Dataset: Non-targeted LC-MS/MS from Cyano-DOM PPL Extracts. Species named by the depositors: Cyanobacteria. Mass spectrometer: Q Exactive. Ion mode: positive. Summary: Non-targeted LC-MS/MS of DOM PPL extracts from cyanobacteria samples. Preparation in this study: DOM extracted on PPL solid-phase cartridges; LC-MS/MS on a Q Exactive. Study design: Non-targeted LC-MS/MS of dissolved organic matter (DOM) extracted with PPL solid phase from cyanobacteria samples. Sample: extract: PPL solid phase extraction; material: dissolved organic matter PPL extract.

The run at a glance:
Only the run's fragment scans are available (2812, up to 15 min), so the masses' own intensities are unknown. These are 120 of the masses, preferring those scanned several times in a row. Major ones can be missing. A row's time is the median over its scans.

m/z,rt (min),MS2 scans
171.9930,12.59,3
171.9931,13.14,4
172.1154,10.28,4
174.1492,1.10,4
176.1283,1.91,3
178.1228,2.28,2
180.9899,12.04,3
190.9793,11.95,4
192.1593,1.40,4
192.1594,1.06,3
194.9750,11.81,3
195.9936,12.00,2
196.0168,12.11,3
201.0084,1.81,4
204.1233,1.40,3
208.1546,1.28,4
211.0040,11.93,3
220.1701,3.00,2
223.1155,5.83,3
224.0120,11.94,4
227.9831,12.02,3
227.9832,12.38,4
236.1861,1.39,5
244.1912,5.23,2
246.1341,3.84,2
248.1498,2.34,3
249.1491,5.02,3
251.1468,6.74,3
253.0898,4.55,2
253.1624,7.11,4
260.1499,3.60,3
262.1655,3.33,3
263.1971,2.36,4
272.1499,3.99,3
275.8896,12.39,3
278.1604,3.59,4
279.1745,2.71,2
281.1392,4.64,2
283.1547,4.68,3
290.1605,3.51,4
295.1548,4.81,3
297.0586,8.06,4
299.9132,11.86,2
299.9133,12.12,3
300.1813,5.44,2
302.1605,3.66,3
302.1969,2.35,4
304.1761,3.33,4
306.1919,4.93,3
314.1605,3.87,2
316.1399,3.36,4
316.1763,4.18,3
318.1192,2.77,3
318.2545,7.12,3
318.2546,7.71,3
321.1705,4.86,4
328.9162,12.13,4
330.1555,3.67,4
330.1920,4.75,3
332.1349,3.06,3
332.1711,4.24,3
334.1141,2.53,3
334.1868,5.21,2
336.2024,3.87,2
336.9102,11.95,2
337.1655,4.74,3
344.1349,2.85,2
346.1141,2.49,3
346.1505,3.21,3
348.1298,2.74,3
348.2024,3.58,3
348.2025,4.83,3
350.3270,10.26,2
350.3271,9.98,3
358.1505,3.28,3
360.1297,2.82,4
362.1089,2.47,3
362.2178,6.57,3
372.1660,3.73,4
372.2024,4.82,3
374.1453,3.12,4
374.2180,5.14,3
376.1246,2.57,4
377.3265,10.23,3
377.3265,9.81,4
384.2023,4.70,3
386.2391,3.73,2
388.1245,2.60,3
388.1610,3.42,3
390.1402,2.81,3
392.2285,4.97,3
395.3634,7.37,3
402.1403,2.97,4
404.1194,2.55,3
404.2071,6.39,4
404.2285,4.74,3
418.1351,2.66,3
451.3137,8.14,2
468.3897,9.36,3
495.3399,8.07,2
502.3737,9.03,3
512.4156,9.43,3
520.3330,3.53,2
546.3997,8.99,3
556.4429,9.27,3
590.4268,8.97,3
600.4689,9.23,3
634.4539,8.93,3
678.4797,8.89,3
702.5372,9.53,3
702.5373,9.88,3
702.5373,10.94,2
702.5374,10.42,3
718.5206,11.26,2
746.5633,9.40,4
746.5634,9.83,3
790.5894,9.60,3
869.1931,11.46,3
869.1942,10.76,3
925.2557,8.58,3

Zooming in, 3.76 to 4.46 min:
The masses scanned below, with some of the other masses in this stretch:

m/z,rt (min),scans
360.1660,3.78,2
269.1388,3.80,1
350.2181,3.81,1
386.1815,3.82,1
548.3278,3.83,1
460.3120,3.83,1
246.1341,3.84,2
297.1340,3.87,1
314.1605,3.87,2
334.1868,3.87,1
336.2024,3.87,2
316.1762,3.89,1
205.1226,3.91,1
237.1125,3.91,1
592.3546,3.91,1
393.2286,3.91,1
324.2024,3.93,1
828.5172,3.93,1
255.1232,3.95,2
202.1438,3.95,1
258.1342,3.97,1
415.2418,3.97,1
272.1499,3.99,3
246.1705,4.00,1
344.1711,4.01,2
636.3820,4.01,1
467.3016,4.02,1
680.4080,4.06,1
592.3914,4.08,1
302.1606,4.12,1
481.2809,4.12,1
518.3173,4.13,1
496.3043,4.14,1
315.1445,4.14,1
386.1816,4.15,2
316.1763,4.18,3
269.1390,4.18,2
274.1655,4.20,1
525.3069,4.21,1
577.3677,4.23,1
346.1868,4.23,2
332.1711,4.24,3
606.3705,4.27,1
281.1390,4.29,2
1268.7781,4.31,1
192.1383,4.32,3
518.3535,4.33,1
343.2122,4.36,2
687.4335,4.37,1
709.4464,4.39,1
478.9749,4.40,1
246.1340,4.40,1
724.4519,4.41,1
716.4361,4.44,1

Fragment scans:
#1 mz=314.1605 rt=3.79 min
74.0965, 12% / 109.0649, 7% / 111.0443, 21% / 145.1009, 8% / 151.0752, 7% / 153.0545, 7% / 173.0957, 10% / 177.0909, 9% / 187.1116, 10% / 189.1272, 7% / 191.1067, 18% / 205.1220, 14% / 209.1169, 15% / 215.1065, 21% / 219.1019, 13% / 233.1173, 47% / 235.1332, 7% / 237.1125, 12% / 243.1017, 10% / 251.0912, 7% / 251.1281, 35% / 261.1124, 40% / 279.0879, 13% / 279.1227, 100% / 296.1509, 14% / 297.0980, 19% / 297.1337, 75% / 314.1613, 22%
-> Ion formula C15H24NO6+; adduct and structure open. Estimated probability 1.00.
Peaks: 109.0649: C7H9O+ | 111.0443: C6H7O2+ | 145.1009: C11H13+ loss of C4H11NO6 | 151.0752: C9H11O2+ loss of C6H13NO4 | 153.0545: C8H9O3+ loss of C7H15NO3 | 173.0957: C12H13O+ | 177.0909: C11H13O2+ loss of C4H11NO4 | 187.1116: C13H15O+ | 189.1272: C13H17O+ loss of C2H7NO5 | 191.1067: C12H15O2+ loss of C3H9NO4 | 205.1220: C13H17O2+ loss of C2H7NO4 | 209.1169: C12H17O3+ loss of C3H7NO3 | 215.1065: C14H15O2+ | 219.1019: C13H15O3+ | 233.1173: C14H17O3+ | 235.1332: C14H19O3+ loss of CH5NO3 | 237.1125: C13H17O4+ loss of C2H7NO2 | 243.1017: C15H15O3+ | 251.0912: C13H15O5+ | 251.1281: C14H19O4+ loss of CH5NO2 | 261.1124: C15H17O4+ loss of 2 H2O + NH3 | 279.1227: C15H19O5+ loss of H2O + NH3 | 296.1509: C15H22NO5+ loss of H2O | 297.1337: C15H21O6+ loss of NH3 | 314.1613: precursor

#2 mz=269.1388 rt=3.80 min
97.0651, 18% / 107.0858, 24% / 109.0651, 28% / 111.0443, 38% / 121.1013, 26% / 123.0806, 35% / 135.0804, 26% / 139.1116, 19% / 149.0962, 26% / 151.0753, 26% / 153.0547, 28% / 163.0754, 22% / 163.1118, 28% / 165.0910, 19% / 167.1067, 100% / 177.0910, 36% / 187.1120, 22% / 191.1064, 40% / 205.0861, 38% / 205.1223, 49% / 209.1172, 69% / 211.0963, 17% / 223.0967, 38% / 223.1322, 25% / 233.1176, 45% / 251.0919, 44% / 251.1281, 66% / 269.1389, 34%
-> Ion formula C14H21O5+; adduct and structure open. Another ion of the same compound would help confirm this. Estimated probability 0.97.
Peaks: 97.0651: C6H9O+ loss of C8H12O4 | 107.0858: C8H11+ loss of C6H10O5 | 109.0651: C7H9O+ loss of C7H12O4 | 111.0443: C6H7O2+ loss of C8H14O3 | 121.1013: C9H13+ loss of C5H8O5 | 123.0806: C8H11O+ loss of C6H10O4 | 135.0804: C9H11O+ loss of C5H10O4 | 139.1116: C9H15O+ loss of C5H6O4 | 149.0962: C10H13O+ loss of C4H8O4 | 151.0753: C9H11O2+ loss of C5H10O3 | 153.0547: C8H9O3+ loss of C6H12O2 | 163.0754: C10H11O2+ loss of C4H10O3 | 163.1118: C11H15O+ loss of C3H6O4 | 165.0910: C10H13O2+ loss of C4H8O3 | 167.1067: C10H15O2+ loss of C4H6O3 | 177.0910: C11H13O2+ loss of C3H8O3 | 187.1120: C13H15O+ | 191.1064: C12H15O2+ loss of C2H6O3 | 205.0861: C12H13O3+ | 205.1223: C13H17O2+ loss of CH2O2 + H2O | 209.1172: C12H17O3+ loss of C2H4O2 | 211.0963: C11H15O4+ loss of C3H6O | 223.0967: C12H15O4+ loss of C2H6O | 223.1322: C13H19O3+ loss of CH2O2 | 233.1176: C14H17O3+ loss of 2 H2O | 251.1281: C14H19O4+ loss of H2O | 269.1389: precursor

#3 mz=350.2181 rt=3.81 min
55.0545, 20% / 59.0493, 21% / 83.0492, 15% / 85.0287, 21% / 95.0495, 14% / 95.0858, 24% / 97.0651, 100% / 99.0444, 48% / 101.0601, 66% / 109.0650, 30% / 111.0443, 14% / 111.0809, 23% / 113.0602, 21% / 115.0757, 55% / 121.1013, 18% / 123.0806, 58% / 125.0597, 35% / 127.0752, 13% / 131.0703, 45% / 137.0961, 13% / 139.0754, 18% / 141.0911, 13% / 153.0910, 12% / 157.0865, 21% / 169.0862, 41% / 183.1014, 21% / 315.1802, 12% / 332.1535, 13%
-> C16H32NO7+; most likely C16H28O7 as [M+NH4]+. No structure assigned. Estimated probability 0.95.
Peaks: 55.0545: C4H7+ | 59.0493: C3H7O+ | 83.0492: C5H7O+ | 85.0287: C4H5O2+ | 95.0495: C6H7O+ | 95.0858: C7H11+ | 97.0651: C6H9O+ | 99.0444: C5H7O2+ | 101.0601: C5H9O2+ | 109.0650: C7H9O+ | 111.0443: C6H7O2+ | 111.0809: C7H11O+ | 113.0602: C6H9O2+ | 115.0757: C6H11O2+ | 121.1013: C9H13+ | 123.0806: C8H11O+ | 125.0597: C7H9O2+ | 127.0752: C7H11O2+ | 131.0703: C6H11O3+ | 137.0961: C9H13O+ | 139.0754: C8H11O2+ | 141.0911: C8H13O2+ | 153.0910: C9H13O2+ | 157.0865: C8H13O3+ loss of C8H19NO4 | 169.0862: C9H13O3+ | 183.1014: C10H15O3+ | 315.1802: C16H27O6+ loss of H2O + NH3

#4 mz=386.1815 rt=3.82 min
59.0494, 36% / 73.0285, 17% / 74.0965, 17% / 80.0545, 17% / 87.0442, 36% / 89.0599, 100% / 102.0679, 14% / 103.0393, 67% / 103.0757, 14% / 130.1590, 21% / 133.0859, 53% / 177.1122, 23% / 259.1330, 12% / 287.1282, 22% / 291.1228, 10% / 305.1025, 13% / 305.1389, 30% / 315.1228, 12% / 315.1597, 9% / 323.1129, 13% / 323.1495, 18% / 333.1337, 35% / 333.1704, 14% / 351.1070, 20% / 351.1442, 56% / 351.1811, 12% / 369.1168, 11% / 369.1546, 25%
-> Ion formula C18H28NO8+; adduct and structure open. Estimated probability 0.98.
Peaks: 59.0494: C3H7O+ | 73.0285: C3H5O2+ | 87.0442: C4H7O2+ | 89.0599: C4H9O2+ | 103.0393: C4H7O3+ | 103.0757: C5H11O2+ | 133.0859: C6H13O3+ | 177.1122: C8H17O4+ | 259.1330: C16H19O3+ | 287.1282: C17H19O4+ | 291.1228: C16H19O5+ | 305.1025: C16H17O6+ | 305.1389: C17H21O5+ | 315.1228: C18H19O5+ | 323.1129: C16H19O7+ | 323.1495: C17H23O6+ loss of CH5NO2 | 333.1337: C18H21O6+ loss of 2 H2O + NH3 | 351.1442: C18H23O7+ loss of H2O + NH3 | 369.1546: C18H25O8+ loss of NH3

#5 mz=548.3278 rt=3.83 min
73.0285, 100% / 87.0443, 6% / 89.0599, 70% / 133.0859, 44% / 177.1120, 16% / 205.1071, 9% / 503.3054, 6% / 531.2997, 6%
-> C23H50NO13+; most likely C23H46O13 as [M+NH4]+. No structure assigned. Estimated probability 0.88. Class: Carboxylic acids and derivatives.
Possible structures for C23H46O13 [M+NH4]+ (probability): 0.20 O=COCCOCCOCCOCCOCCOCCOCCOCCOCCOCCOCCO (in silico) | 0.80 not listed
Peaks: 73.0285: C3H5O2+ | 87.0443: C4H7O2+ | 89.0599: C4H9O2+ | 133.0859: C6H13O3+ | 177.1120: C8H17O4+ | 205.1071: C9H17O5+ | 503.3054: C22H47O12+ loss of CH3NO | 531.2997: C23H47O13+ loss of NH3

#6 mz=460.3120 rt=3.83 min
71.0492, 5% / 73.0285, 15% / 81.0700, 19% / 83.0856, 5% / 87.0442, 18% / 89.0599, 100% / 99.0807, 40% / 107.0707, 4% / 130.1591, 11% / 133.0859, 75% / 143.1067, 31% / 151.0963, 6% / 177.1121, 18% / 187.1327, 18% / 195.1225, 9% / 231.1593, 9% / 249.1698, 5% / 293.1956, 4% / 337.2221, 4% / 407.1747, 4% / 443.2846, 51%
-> C20H46NO10+; most likely C20H42O10 as [M+NH4]+. No structure assigned. Estimated probability 0.99. Class: Organooxygen compounds.
Peaks: 71.0492: C4H7O+ | 73.0285: C3H5O2+ | 81.0700: C6H9+ | 83.0856: C6H11+ | 87.0442: C4H7O2+ | 89.0599: C4H9O2+ | 99.0807: C6H11O+ | 107.0707: C4H11O3+ | 133.0859: C6H13O3+ | 143.1067: C8H15O2+ | 151.0963: C6H15O4+ | 177.1121: C8H17O4+ | 187.1327: C10H19O3+ | 195.1225: C8H19O5+ | 231.1593: C12H23O4+ | 249.1698: C12H25O5+ | 443.2846: C20H43O10+ loss of NH3

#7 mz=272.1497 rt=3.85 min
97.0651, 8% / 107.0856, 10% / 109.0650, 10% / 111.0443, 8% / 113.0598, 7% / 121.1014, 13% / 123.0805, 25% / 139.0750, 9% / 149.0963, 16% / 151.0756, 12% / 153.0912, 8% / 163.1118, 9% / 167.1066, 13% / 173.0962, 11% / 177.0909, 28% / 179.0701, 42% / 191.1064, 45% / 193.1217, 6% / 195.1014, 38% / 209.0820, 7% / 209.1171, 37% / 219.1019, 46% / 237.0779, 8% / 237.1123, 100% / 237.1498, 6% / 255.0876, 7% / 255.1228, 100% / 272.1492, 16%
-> C13H22NO5+; most likely C13H18O5 as [M+NH4]+. No structure assigned. Estimated probability 0.98.
Peaks: 97.0651: C6H9O+ loss of C7H13NO4 | 107.0856: C8H11+ loss of C5H11NO5 | 109.0650: C7H9O+ loss of C6H13NO4 | 111.0443: C6H7O2+ loss of C7H15NO3 | 113.0598: C6H9O2+ loss of C7H13NO3 | 121.1014: C9H13+ loss of C4H9NO5 | 123.0805: C8H11O+ loss of C5H11NO4 | 139.0750: C8H11O2+ loss of C5H11NO3 | 149.0963: C10H13O+ loss of C3H9NO4 | 151.0756: C9H11O2+ loss of C4H11NO3 | 153.0912: C9H13O2+ loss of C4H9NO3 | 163.1118: C11H15O+ loss of C2H7NO4 | 167.1066: C10H15O2+ loss of C3H7NO3 | 173.0962: C12H13O+ | 177.0909: C11H13O2+ | 179.0701: C10H11O3+ | 191.1064: C12H15O2+ | 193.1217: C12H17O2+ loss of CH5NO3 | 195.1014: C11H15O3+ loss of C2H7NO2 | 209.0820: C11H13O4+ | 209.1171: C12H17O3+ loss of CH5NO2 | 219.1019: C13H15O3+ loss of 2 H2O + NH3 | 237.1123: C13H17O4+ loss of H2O + NH3 | 255.1228: C13H19O5+ loss of NH3 | 272.1492: precursor

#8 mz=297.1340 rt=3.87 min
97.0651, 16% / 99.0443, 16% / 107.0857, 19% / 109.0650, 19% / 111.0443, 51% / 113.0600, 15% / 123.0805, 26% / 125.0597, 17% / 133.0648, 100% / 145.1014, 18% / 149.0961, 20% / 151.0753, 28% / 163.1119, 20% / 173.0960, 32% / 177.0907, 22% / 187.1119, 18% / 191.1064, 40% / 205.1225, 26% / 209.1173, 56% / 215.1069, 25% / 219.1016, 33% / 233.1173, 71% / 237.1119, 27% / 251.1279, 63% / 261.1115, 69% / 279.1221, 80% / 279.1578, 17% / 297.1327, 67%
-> Ion formula C15H21O6+; adduct and structure open. Estimated probability 1.00.
Peaks: 97.0651: C6H9O+ | 99.0443: C5H7O2+ loss of C10H14O4 | 107.0857: C8H11+ loss of C7H10O6 | 109.0650: C7H9O+ loss of C8H12O5 | 111.0443: C6H7O2+ loss of C9H14O4 | 113.0600: C6H9O2+ loss of C9H12O4 | 123.0805: C8H11O+ loss of C7H10O5 | 125.0597: C7H9O2+ loss of C8H12O4 | 133.0648: C9H9O+ loss of C6H12O5 | 145.1014: C11H13+ loss of C4H8O6 | 149.0961: C10H13O+ loss of C5H8O5 | 151.0753: C9H11O2+ loss of C6H10O4 | 163.1119: C11H15O+ loss of C4H6O5 | 173.0960: C12H13O+ loss of C3H8O5 | 177.0907: C11H13O2+ loss of C4H8O4 | 187.1119: C13H15O+ loss of C2H6O5 | 191.1064: C12H15O2+ loss of C3H6O4 | 205.1225: C13H17O2+ loss of C2H4O4 | 209.1173: C12H17O3+ loss of C3H4O3 | 215.1069: C14H15O2+ | 219.1016: C13H15O3+ loss of C2H6O3 | 233.1173: C14H17O3+ loss of CH2O2 + H2O | 237.1119: C13H17O4+ loss of C2H4O2 | 251.1279: C14H19O4+ loss of CH2O2 | 261.1115: C15H17O4+ loss of 2 H2O | 279.1221: C15H19O5+ loss of H2O | 297.1327: precursor

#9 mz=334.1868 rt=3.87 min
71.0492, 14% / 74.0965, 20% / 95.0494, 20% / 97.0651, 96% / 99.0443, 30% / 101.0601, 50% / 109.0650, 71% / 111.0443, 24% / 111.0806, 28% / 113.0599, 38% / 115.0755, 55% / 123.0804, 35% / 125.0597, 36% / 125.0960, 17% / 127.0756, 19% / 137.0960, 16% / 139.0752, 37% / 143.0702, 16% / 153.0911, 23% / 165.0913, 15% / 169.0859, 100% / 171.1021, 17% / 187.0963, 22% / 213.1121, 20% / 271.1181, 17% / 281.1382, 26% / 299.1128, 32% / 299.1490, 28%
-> Ion formula C15H28NO7+; adduct and structure open. Estimated probability 0.97.
Peaks: 71.0492: C4H7O+ | 95.0494: C6H7O+ | 97.0651: C6H9O+ | 99.0443: C5H7O2+ | 101.0601: C5H9O2+ | 109.0650: C7H9O+ | 111.0443: C6H7O2+ | 111.0806: C7H11O+ | 113.0599: C6H9O2+ | 115.0755: C6H11O2+ | 123.0804: C8H11O+ | 125.0597: C7H9O2+ | 125.0960: C8H13O+ | 127.0756: C7H11O2+ | 137.0960: C9H13O+ loss of C6H15NO6 | 139.0752: C8H11O2+ loss of C7H17NO5 | 143.0702: C7H11O3+ loss of C8H17NO4 | 153.0911: C9H13O2+ loss of C6H15NO5 | 165.0913: C10H13O2+ | 169.0859: C9H13O3+ loss of C6H15NO4 | 171.1021: C9H15O3+ loss of C6H13NO4 | 187.0963: C9H15O4+ loss of C6H13NO3 | 213.1121: C11H17O4+ loss of C4H11NO3 | 271.1181: C13H19O6+ | 281.1382: C15H21O5+ loss of 2 H2O + NH3 | 299.1490: C15H23O6+ loss of H2O + NH3

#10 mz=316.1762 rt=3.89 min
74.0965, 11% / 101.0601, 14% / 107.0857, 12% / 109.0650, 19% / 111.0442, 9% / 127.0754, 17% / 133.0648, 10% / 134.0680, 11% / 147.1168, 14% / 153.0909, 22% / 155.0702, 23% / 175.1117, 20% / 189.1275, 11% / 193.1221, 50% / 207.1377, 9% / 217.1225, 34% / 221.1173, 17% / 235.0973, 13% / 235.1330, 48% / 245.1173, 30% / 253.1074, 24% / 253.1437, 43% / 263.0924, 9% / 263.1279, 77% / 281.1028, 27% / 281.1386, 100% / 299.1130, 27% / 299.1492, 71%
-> Ion formula C15H26NO6+; adduct and structure open. Estimated probability 1.00.
Peaks: 101.0601: C5H9O2+ | 107.0857: C8H11+ | 109.0650: C7H9O+ | 111.0442: C6H7O2+ | 127.0754: C7H11O2+ loss of C8H15NO4 | 133.0648: C9H9O+ | 147.1168: C11H15+ loss of C4H11NO6 | 153.0909: C9H13O2+ loss of C6H13NO4 | 155.0702: C8H11O3+ loss of C7H15NO3 | 175.1117: C12H15O+ | 189.1275: C13H17O+ | 193.1221: C12H17O2+ loss of C3H9NO4 | 207.1377: C13H19O2+ loss of C2H7NO4 | 217.1225: C14H17O2+ | 221.1173: C13H17O3+ | 235.0973: C13H15O4+ | 235.1330: C14H19O3+ | 245.1173: C15H17O3+ | 253.1074: C13H17O5+ | 253.1437: C14H21O4+ loss of CH5NO2 | 263.1279: C15H19O4+ loss of 2 H2O + NH3 | 281.1386: C15H21O5+ loss of H2O + NH3 | 299.1492: C15H23O6+ loss of NH3

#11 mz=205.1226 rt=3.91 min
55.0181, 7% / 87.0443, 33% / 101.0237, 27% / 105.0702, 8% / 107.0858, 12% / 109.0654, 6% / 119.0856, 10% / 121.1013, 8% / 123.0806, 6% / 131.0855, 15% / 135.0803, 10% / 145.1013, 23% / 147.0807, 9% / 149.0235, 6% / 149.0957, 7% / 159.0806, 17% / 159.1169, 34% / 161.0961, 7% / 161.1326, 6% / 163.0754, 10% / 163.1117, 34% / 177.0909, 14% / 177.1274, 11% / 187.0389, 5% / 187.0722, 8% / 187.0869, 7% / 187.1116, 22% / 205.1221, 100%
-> Ion formula C13H17O2+; adduct and structure open. Estimated probability 0.99.
Peaks: 55.0181: C3H3O+ loss of C10H14O | 87.0443: C4H7O2+ loss of C9H10 | 105.0702: C8H9+ loss of C5H8O2 | 107.0858: C8H11+ loss of C5H6O2 | 109.0654: C7H9O+ loss of C6H8O | 119.0856: C9H11+ loss of C4H6O2 | 121.1013: C9H13+ loss of C4H4O2 | 123.0806: C8H11O+ loss of C5H6O | 131.0855: C10H11+ loss of C3H6O2 | 135.0803: C9H11O+ loss of C4H6O | 145.1013: C11H13+ loss of C2H4O2 | 147.0807: C10H11O+ loss of C3H6O | 149.0957: C10H13O+ loss of C3H4O | 159.0806: C11H11O+ loss of C2H6O | 159.1169: C12H15+ loss of CH2O2 | 161.0961: C11H13O+ loss of C2H4O | 161.1326: C12H17+ loss of CO2 | 163.0754: C10H11O2+ loss of C3H6 | 163.1117: C11H15O+ loss of C2H2O | 177.0909: C11H13O2+ loss of C2H4 | 177.1274: C12H17O+ loss of CO | 187.1116: C13H15O+ loss of H2O | 205.1221: precursor

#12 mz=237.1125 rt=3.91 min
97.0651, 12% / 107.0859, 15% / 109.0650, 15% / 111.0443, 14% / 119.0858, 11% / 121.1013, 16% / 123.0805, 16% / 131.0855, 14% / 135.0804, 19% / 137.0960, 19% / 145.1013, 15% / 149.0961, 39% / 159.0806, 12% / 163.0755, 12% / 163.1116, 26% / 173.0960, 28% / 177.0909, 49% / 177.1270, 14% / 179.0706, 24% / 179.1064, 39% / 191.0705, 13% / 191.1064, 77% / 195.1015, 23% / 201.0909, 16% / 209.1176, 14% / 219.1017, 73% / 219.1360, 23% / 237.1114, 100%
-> Ion formula C13H17O4+; adduct and structure open. Estimated probability 1.00.
Peaks: 97.0651: C6H9O+ loss of C7H8O3 | 107.0859: C8H11+ loss of C5H6O4 | 109.0650: C7H9O+ loss of C6H8O3 | 111.0443: C6H7O2+ loss of C7H10O2 | 119.0858: C9H11+ loss of C4H6O4 | 121.1013: C9H13+ loss of C4H4O4 | 123.0805: C8H11O+ loss of C5H6O3 | 131.0855: C10H11+ loss of C3H6O4 | 135.0804: C9H11O+ loss of C4H6O3 | 137.0960: C9H13O+ loss of C4H4O3 | 145.1013: C11H13+ loss of C2H4O4 | 149.0961: C10H13O+ loss of C3H4O3 | 159.0806: C11H11O+ loss of C2H6O3 | 163.0755: C10H11O2+ loss of C3H6O2 | 163.1116: C11H15O+ loss of C2H2O3 | 173.0960: C12H13O+ loss of CH2O2 + H2O | 177.0909: C11H13O2+ loss of C2H4O2 | 179.0706: C10H11O3+ loss of C3H6O | 179.1064: C11H15O2+ loss of C2H2O2 | 191.0705: C11H11O3+ loss of C2H6O | 191.1064: C12H15O2+ loss of CH2O2 | 195.1015: C11H15O3+ loss of C2H2O | 201.0909: C13H13O2+ loss of 2 H2O | 209.1176: C12H17O3+ loss of CO | 219.1017: C13H15O3+ loss of H2O | 237.1114: precursor

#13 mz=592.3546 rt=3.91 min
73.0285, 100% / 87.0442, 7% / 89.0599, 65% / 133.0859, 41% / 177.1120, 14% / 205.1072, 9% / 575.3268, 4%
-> C25H54NO14+; most likely C25H50O14 as [M+NH4]+. No structure assigned. Estimated probability 0.98. Class: Carboxylic acids and derivatives.
Possible structures for C25H50O14 [M+NH4]+ (probability): 0.19 O=COCCOCCOCCOCCOCCOCCOCCOCCOCCOCCOCCOCCO (in silico) | 0.05 COC(=O)COCCOCCOCCOCCOCCOCCOCCOCCOCCOCCOCCO | 0.04 O=C(O)CCOCCOCCOCCOCCOCCOCCOCCOCCOCCOCCOCCO | 0.72 not listed
Peaks: 73.0285: C3H5O2+ | 87.0442: C4H7O2+ | 89.0599: C4H9O2+ | 133.0859: C6H13O3+ | 177.1120: C8H17O4+ | 205.1072: C9H17O5+ | 575.3268: C25H51O14+ loss of NH3

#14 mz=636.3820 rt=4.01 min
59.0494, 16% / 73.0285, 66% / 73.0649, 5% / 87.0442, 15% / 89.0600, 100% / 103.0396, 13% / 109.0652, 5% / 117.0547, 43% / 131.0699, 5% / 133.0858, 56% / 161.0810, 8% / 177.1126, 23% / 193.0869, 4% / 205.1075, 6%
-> C27H58NO15+; most likely C27H54O15 as [M+NH4]+. No structure assigned. Estimated probability 0.97. Class: Carboxylic acids and derivatives.
Possible structures for C27H54O15 [M+NH4]+ (probability): 0.16 O=C(O)CCOCCOCCOCCOCCOCCOCCOCCOCCOCCOCCOCCOCCO | 0.11 O=COCCOCCOCCOCCOCCOCCOCCOCCOCCOCCOCCOCCOCCO (in silico) | 0.07 COC(=O)COCCOCCOCCOCCOCCOCCOCCOCCOCCOCCOCCOCCO | 0.66 not listed
Peaks: 59.0494: C3H7O+ | 73.0285: C3H5O2+ | 73.0649: C4H9O+ | 87.0442: C4H7O2+ | 89.0600: C4H9O2+ | 103.0396: C4H7O3+ | 109.0652: C7H9O+ | 117.0547: C5H9O3+ | 131.0699: C6H11O3+ | 133.0858: C6H13O3+ | 161.0810: C7H13O4+ | 177.1126: C8H17O4+ | 193.0869: C11H13O3+ | 205.1075: C9H17O5+

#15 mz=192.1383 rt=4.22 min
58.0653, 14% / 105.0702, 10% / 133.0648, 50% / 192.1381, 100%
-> Ion formula C12H18NO+; adduct and structure open. Estimated probability 0.91.
Peaks: 58.0653: C3H8N+ loss of C9H10O | 105.0702: C8H9+ loss of C4H9NO | 133.0648: C9H9O+ loss of C3H9N | 192.1381: precursor

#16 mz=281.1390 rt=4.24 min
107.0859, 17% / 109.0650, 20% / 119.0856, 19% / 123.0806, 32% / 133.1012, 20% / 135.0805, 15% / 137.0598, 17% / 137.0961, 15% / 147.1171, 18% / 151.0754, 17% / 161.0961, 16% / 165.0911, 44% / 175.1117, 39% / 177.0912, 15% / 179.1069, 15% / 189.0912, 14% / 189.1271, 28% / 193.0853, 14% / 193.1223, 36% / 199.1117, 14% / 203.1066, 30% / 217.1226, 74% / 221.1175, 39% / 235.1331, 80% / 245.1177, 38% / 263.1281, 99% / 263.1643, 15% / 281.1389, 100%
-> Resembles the [M+H-H2O]+ spectrum of artemisinin (CC1CCC2C(C)C(=O)OC3OC4(C)CCC1C32OO4, m/z 265.1434); the precursor differs by +O. 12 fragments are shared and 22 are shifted. That gives C15H21O5+. Suggests an extra oxygen (hydroxylated or oxidized form). The formula is firmer than the structure.
Peaks: 107.0859: C8H11+ loss of C7H10O5 | 109.0650: C7H9O+ loss of C8H12O4 | 119.0856: C9H11+ loss of C6H10O5 | 123.0806: C8H11O+ loss of C7H10O4 | 133.1012: C10H13+ loss of C5H8O5 | 135.0805: C9H11O+ loss of C6H10O4 | 137.0598: C8H9O2+ loss of C7H12O3 | 137.0961: C9H13O+ loss of C6H8O4 | 151.0754: C9H11O2+ loss of C6H10O3 | 161.0961: C11H13O+ loss of C4H8O4 | 165.0911: C10H13O2+ loss of C5H8O3 | 175.1117: C12H15O+ loss of C3H6O4 | 177.0912: C11H13O2+ loss of C4H8O3 | 179.1069: C11H15O2+ loss of C4H6O3 | 189.0912: C12H13O2+ loss of C3H8O3 | 189.1271: C13H17O+ loss of C2H4O4 | 193.0853: C11H13O3+ loss of C4H8O2 | 193.1223: C12H17O2+ loss of C3H4O3 | 199.1117: C14H15O+ | 203.1066: C13H15O2+ loss of C2H6O3 | 217.1226: C14H17O2+ loss of CH2O2 + H2O | 221.1175: C13H17O3+ loss of C2H4O2 | 235.1331: C14H19O3+ loss of CH2O2 | 245.1177: C15H17O3+ loss of 2 H2O | 263.1281: C15H19O4+ loss of H2O | 281.1389: precursor

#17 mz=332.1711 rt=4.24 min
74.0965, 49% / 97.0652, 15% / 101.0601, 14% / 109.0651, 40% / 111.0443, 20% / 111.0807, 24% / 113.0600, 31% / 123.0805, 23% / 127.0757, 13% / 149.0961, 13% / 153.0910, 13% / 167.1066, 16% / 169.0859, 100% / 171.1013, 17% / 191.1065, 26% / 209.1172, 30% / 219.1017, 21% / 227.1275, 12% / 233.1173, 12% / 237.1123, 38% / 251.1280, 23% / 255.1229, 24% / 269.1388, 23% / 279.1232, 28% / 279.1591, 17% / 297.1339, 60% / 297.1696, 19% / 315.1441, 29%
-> Ion formula C15H26NO7+; adduct and structure open. Estimated probability 1.00.
Peaks: 97.0652: C6H9O+ | 101.0601: C5H9O2+ | 109.0651: C7H9O+ | 111.0443: C6H7O2+ | 111.0807: C7H11O+ | 113.0600: C6H9O2+ | 123.0805: C8H11O+ | 127.0757: C7H11O2+ | 149.0961: C10H13O+ loss of C5H13NO6 | 153.0910: C9H13O2+ loss of C6H13NO5 | 167.1066: C10H15O2+ loss of C5H11NO5 | 169.0859: C9H13O3+ loss of C6H13NO4 | 171.1013: C9H15O3+ loss of C6H11NO4 | 191.1065: C12H15O2+ | 209.1172: C12H17O3+ loss of C3H9NO4 | 219.1017: C13H15O3+ | 227.1275: C12H19O4+ loss of C3H7NO3 | 233.1173: C14H17O3+ | 237.1123: C13H17O4+ | 251.1280: C14H19O4+ | 255.1229: C13H19O5+ loss of C2H7NO2 | 269.1388: C14H21O5+ loss of CH5NO2 | 279.1232: C15H19O5+ loss of 2 H2O + NH3 | 297.1339: C15H21O6+ loss of H2O + NH3 | 315.1441: C15H23O7+ loss of NH3

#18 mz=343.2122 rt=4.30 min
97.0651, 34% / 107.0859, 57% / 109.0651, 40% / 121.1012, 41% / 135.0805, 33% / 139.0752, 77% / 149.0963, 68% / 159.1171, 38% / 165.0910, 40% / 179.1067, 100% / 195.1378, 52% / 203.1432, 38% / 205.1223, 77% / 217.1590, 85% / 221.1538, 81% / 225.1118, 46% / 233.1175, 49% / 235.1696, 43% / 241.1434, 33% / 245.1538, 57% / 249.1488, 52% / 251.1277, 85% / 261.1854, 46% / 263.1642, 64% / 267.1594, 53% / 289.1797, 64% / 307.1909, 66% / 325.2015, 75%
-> C18H31O6+; most likely C18H30O6 as [M+H]+. No structure assigned. Estimated probability 0.91.
Peaks: 97.0651: C6H9O+ | 107.0859: C8H11+ | 109.0651: C7H9O+ | 121.1012: C9H13+ | 135.0805: C9H11O+ | 139.0752: C8H11O2+ | 149.0963: C10H13O+ loss of C8H18O5 | 159.1171: C12H15+ | 165.0910: C10H13O2+ loss of C8H18O4 | 179.1067: C11H15O2+ loss of C7H16O4 | 195.1378: C12H19O2+ loss of C6H12O4 | 217.1590: C15H21O+ | 221.1538: C14H21O2+ loss of C4H10O4 | 225.1118: C12H17O4+ loss of C6H14O2 | 235.1696: C15H23O2+ loss of C3H8O4 | 241.1434: C13H21O4+ loss of C5H10O2 | 245.1538: C16H21O2+ | 249.1488: C15H21O3+ | 261.1854: C17H25O2+ | 263.1642: C16H23O3+ | 267.1594: C15H23O4+ loss of C3H8O2 | 289.1797: C18H25O3+ loss of 3 H2O | 307.1909: C18H27O4+ loss of 2 H2O | 325.2015: C18H29O5+ loss of H2O

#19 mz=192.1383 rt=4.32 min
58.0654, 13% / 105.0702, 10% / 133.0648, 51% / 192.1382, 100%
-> Ion formula C12H18NO+; adduct and structure open. Estimated probability 0.91.
Peaks: 58.0654: C3H8N+ loss of C9H10O | 105.0702: C8H9+ loss of C4H9NO | 133.0648: C9H9O+ loss of C3H9N | 192.1382: precursor

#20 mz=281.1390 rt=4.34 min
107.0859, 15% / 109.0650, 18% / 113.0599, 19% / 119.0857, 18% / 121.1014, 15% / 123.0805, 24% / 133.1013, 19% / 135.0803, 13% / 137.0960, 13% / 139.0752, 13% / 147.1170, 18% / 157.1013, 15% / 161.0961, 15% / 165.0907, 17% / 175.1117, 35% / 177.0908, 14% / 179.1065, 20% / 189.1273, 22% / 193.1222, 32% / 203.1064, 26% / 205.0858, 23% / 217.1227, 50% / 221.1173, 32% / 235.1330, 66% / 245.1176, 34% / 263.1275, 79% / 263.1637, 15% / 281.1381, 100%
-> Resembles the [M+H-H2O]+ spectrum of artemisinin (CC1CCC2C(C)C(=O)OC3OC4(C)CCC1C32OO4, m/z 265.1434); the precursor differs by +O. 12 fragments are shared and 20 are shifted. Ion formula C15H21O5+. Treat the relationship as a lead only.
Peaks: 107.0859: C8H11+ loss of C7H10O5 | 109.0650: C7H9O+ loss of C8H12O4 | 113.0599: C6H9O2+ loss of C9H12O3 | 119.0857: C9H11+ loss of C6H10O5 | 121.1014: C9H13+ loss of C6H8O5 | 123.0805: C8H11O+ loss of C7H10O4 | 133.1013: C10H13+ loss of C5H8O5 | 135.0803: C9H11O+ loss of C6H10O4 | 137.0960: C9H13O+ loss of C6H8O4 | 139.0752: C8H11O2+ loss of C7H10O3 | 161.0961: C11H13O+ loss of C4H8O4 | 165.0907: C10H13O2+ loss of C5H8O3 | 175.1117: C12H15O+ loss of C3H6O4 | 177.0908: C11H13O2+ loss of C4H8O3 | 179.1065: C11H15O2+ loss of C4H6O3 | 189.1273: C13H17O+ loss of C2H4O4 | 193.1222: C12H17O2+ loss of C3H4O3 | 203.1064: C13H15O2+ loss of C2H6O3 | 205.0858: C12H13O3+ loss of C3H8O2 | 217.1227: C14H17O2+ loss of CH2O2 + H2O | 221.1173: C13H17O3+ loss of C2H4O2 | 235.1330: C14H19O3+ loss of CH2O2 | 245.1176: C15H17O3+ loss of 2 H2O | 263.1275: C15H19O4+ loss of H2O | 281.1381: precursor

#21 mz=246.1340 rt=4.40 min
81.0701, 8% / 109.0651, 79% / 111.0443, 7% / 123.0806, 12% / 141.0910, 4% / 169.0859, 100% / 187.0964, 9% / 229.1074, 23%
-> Ion formula C11H20NO5+; adduct and structure open. Estimated probability 1.00.
Peaks: 81.0701: C6H9+ loss of C5H11NO5 | 109.0651: C7H9O+ loss of C4H11NO4 | 111.0443: C6H7O2+ loss of C5H13NO3 | 123.0806: C8H11O+ loss of C3H9NO4 | 141.0910: C8H13O2+ loss of C3H7NO3 | 169.0859: C9H13O3+ loss of C2H7NO2 | 187.0964: C9H15O4+ loss of C2H5NO | 229.1074: C11H17O5+ loss of NH3

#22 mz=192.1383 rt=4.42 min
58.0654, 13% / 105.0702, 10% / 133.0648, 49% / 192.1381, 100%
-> Ion formula C12H18NO+; adduct and structure open. Estimated probability 0.91.
Peaks: 58.0654: C3H8N+ loss of C9H10O | 105.0702: C8H9+ loss of C4H9NO | 133.0648: C9H9O+ loss of C3H9N | 192.1381: precursor

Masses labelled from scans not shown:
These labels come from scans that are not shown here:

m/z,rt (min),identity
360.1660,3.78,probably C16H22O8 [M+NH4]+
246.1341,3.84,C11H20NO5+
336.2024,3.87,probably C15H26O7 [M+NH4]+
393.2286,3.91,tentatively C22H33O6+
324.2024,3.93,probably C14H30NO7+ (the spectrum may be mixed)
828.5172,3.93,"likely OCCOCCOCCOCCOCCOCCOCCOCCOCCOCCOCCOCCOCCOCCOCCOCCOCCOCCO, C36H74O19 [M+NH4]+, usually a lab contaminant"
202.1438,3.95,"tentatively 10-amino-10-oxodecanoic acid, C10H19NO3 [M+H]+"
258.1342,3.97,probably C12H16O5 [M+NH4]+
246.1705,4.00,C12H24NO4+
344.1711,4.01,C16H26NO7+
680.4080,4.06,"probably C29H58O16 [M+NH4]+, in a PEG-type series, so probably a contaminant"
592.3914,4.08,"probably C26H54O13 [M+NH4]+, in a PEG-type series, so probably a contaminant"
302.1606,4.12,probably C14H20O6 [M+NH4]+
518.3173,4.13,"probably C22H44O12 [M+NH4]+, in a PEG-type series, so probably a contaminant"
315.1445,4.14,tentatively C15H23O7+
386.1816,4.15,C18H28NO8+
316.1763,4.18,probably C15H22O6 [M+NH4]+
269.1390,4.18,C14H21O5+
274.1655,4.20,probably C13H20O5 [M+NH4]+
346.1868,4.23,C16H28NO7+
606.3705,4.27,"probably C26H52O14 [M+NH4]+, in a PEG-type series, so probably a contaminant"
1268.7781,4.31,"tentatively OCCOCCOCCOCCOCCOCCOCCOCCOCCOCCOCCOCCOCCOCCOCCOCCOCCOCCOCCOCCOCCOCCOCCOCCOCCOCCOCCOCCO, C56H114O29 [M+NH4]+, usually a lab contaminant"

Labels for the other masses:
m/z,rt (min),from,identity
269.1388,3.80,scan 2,probably C14H21O5+
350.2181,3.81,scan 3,probably C16H28O7 [M+NH4]+
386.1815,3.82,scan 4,C18H28NO8+
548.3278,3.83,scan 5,"probably C23H46O13 [M+NH4]+, in a PEG-type series, so probably a contaminant"
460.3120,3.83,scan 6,"probably C20H42O10 [M+NH4]+, in a PEG-type series, so probably a contaminant"
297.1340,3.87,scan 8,C15H21O6+
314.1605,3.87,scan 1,C15H24NO6+
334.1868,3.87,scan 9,C15H28NO7+
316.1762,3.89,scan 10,C15H26NO6+
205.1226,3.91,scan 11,C13H17O2+
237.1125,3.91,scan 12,C13H17O4+
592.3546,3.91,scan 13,"probably C25H50O14 [M+NH4]+, in a PEG-type series, so probably a contaminant"
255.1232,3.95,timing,probably [M+H]+ of the molecule that gives 272.1499 (C13H18O5)
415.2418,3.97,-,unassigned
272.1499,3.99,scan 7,probably C13H18O5 [M+NH4]+
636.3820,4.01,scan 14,"probably C27H54O15 [M+NH4]+, in a PEG-type series, so probably a contaminant"
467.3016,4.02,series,"likely an ethoxylated polymer, in a series 44.026 Da apart in neutral mass"
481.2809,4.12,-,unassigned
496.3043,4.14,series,"likely an ethoxylated polymer, in a series 44.026 Da apart in neutral mass"
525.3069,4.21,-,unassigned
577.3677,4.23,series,"likely an ethoxylated polymer, in a series 44.026 Da apart in neutral mass"
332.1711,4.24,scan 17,C15H26NO7+
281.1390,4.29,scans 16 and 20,C15H21O5+
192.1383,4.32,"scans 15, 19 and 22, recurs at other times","C12H18NO+ (perhaps background, or a peak's tail)"
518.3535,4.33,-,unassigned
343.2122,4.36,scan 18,probably C18H30O6 [M+H]+
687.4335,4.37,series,"likely an ethoxylated polymer, in a series 44.026 Da apart in neutral mass"
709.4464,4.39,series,"likely an ethoxylated polymer, in a series 44.026 Da apart in neutral mass"
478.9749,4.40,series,"likely an ethoxylated polymer, in a series 44.026 Da apart in neutral mass"
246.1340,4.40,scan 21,C11H20NO5+
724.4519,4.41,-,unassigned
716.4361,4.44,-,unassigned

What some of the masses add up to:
- At 3.99 min, 2 masses probably come from one molecule, C13H18O5: 272.1499 [M+NH4]+ and 255.1232 [M+H]+.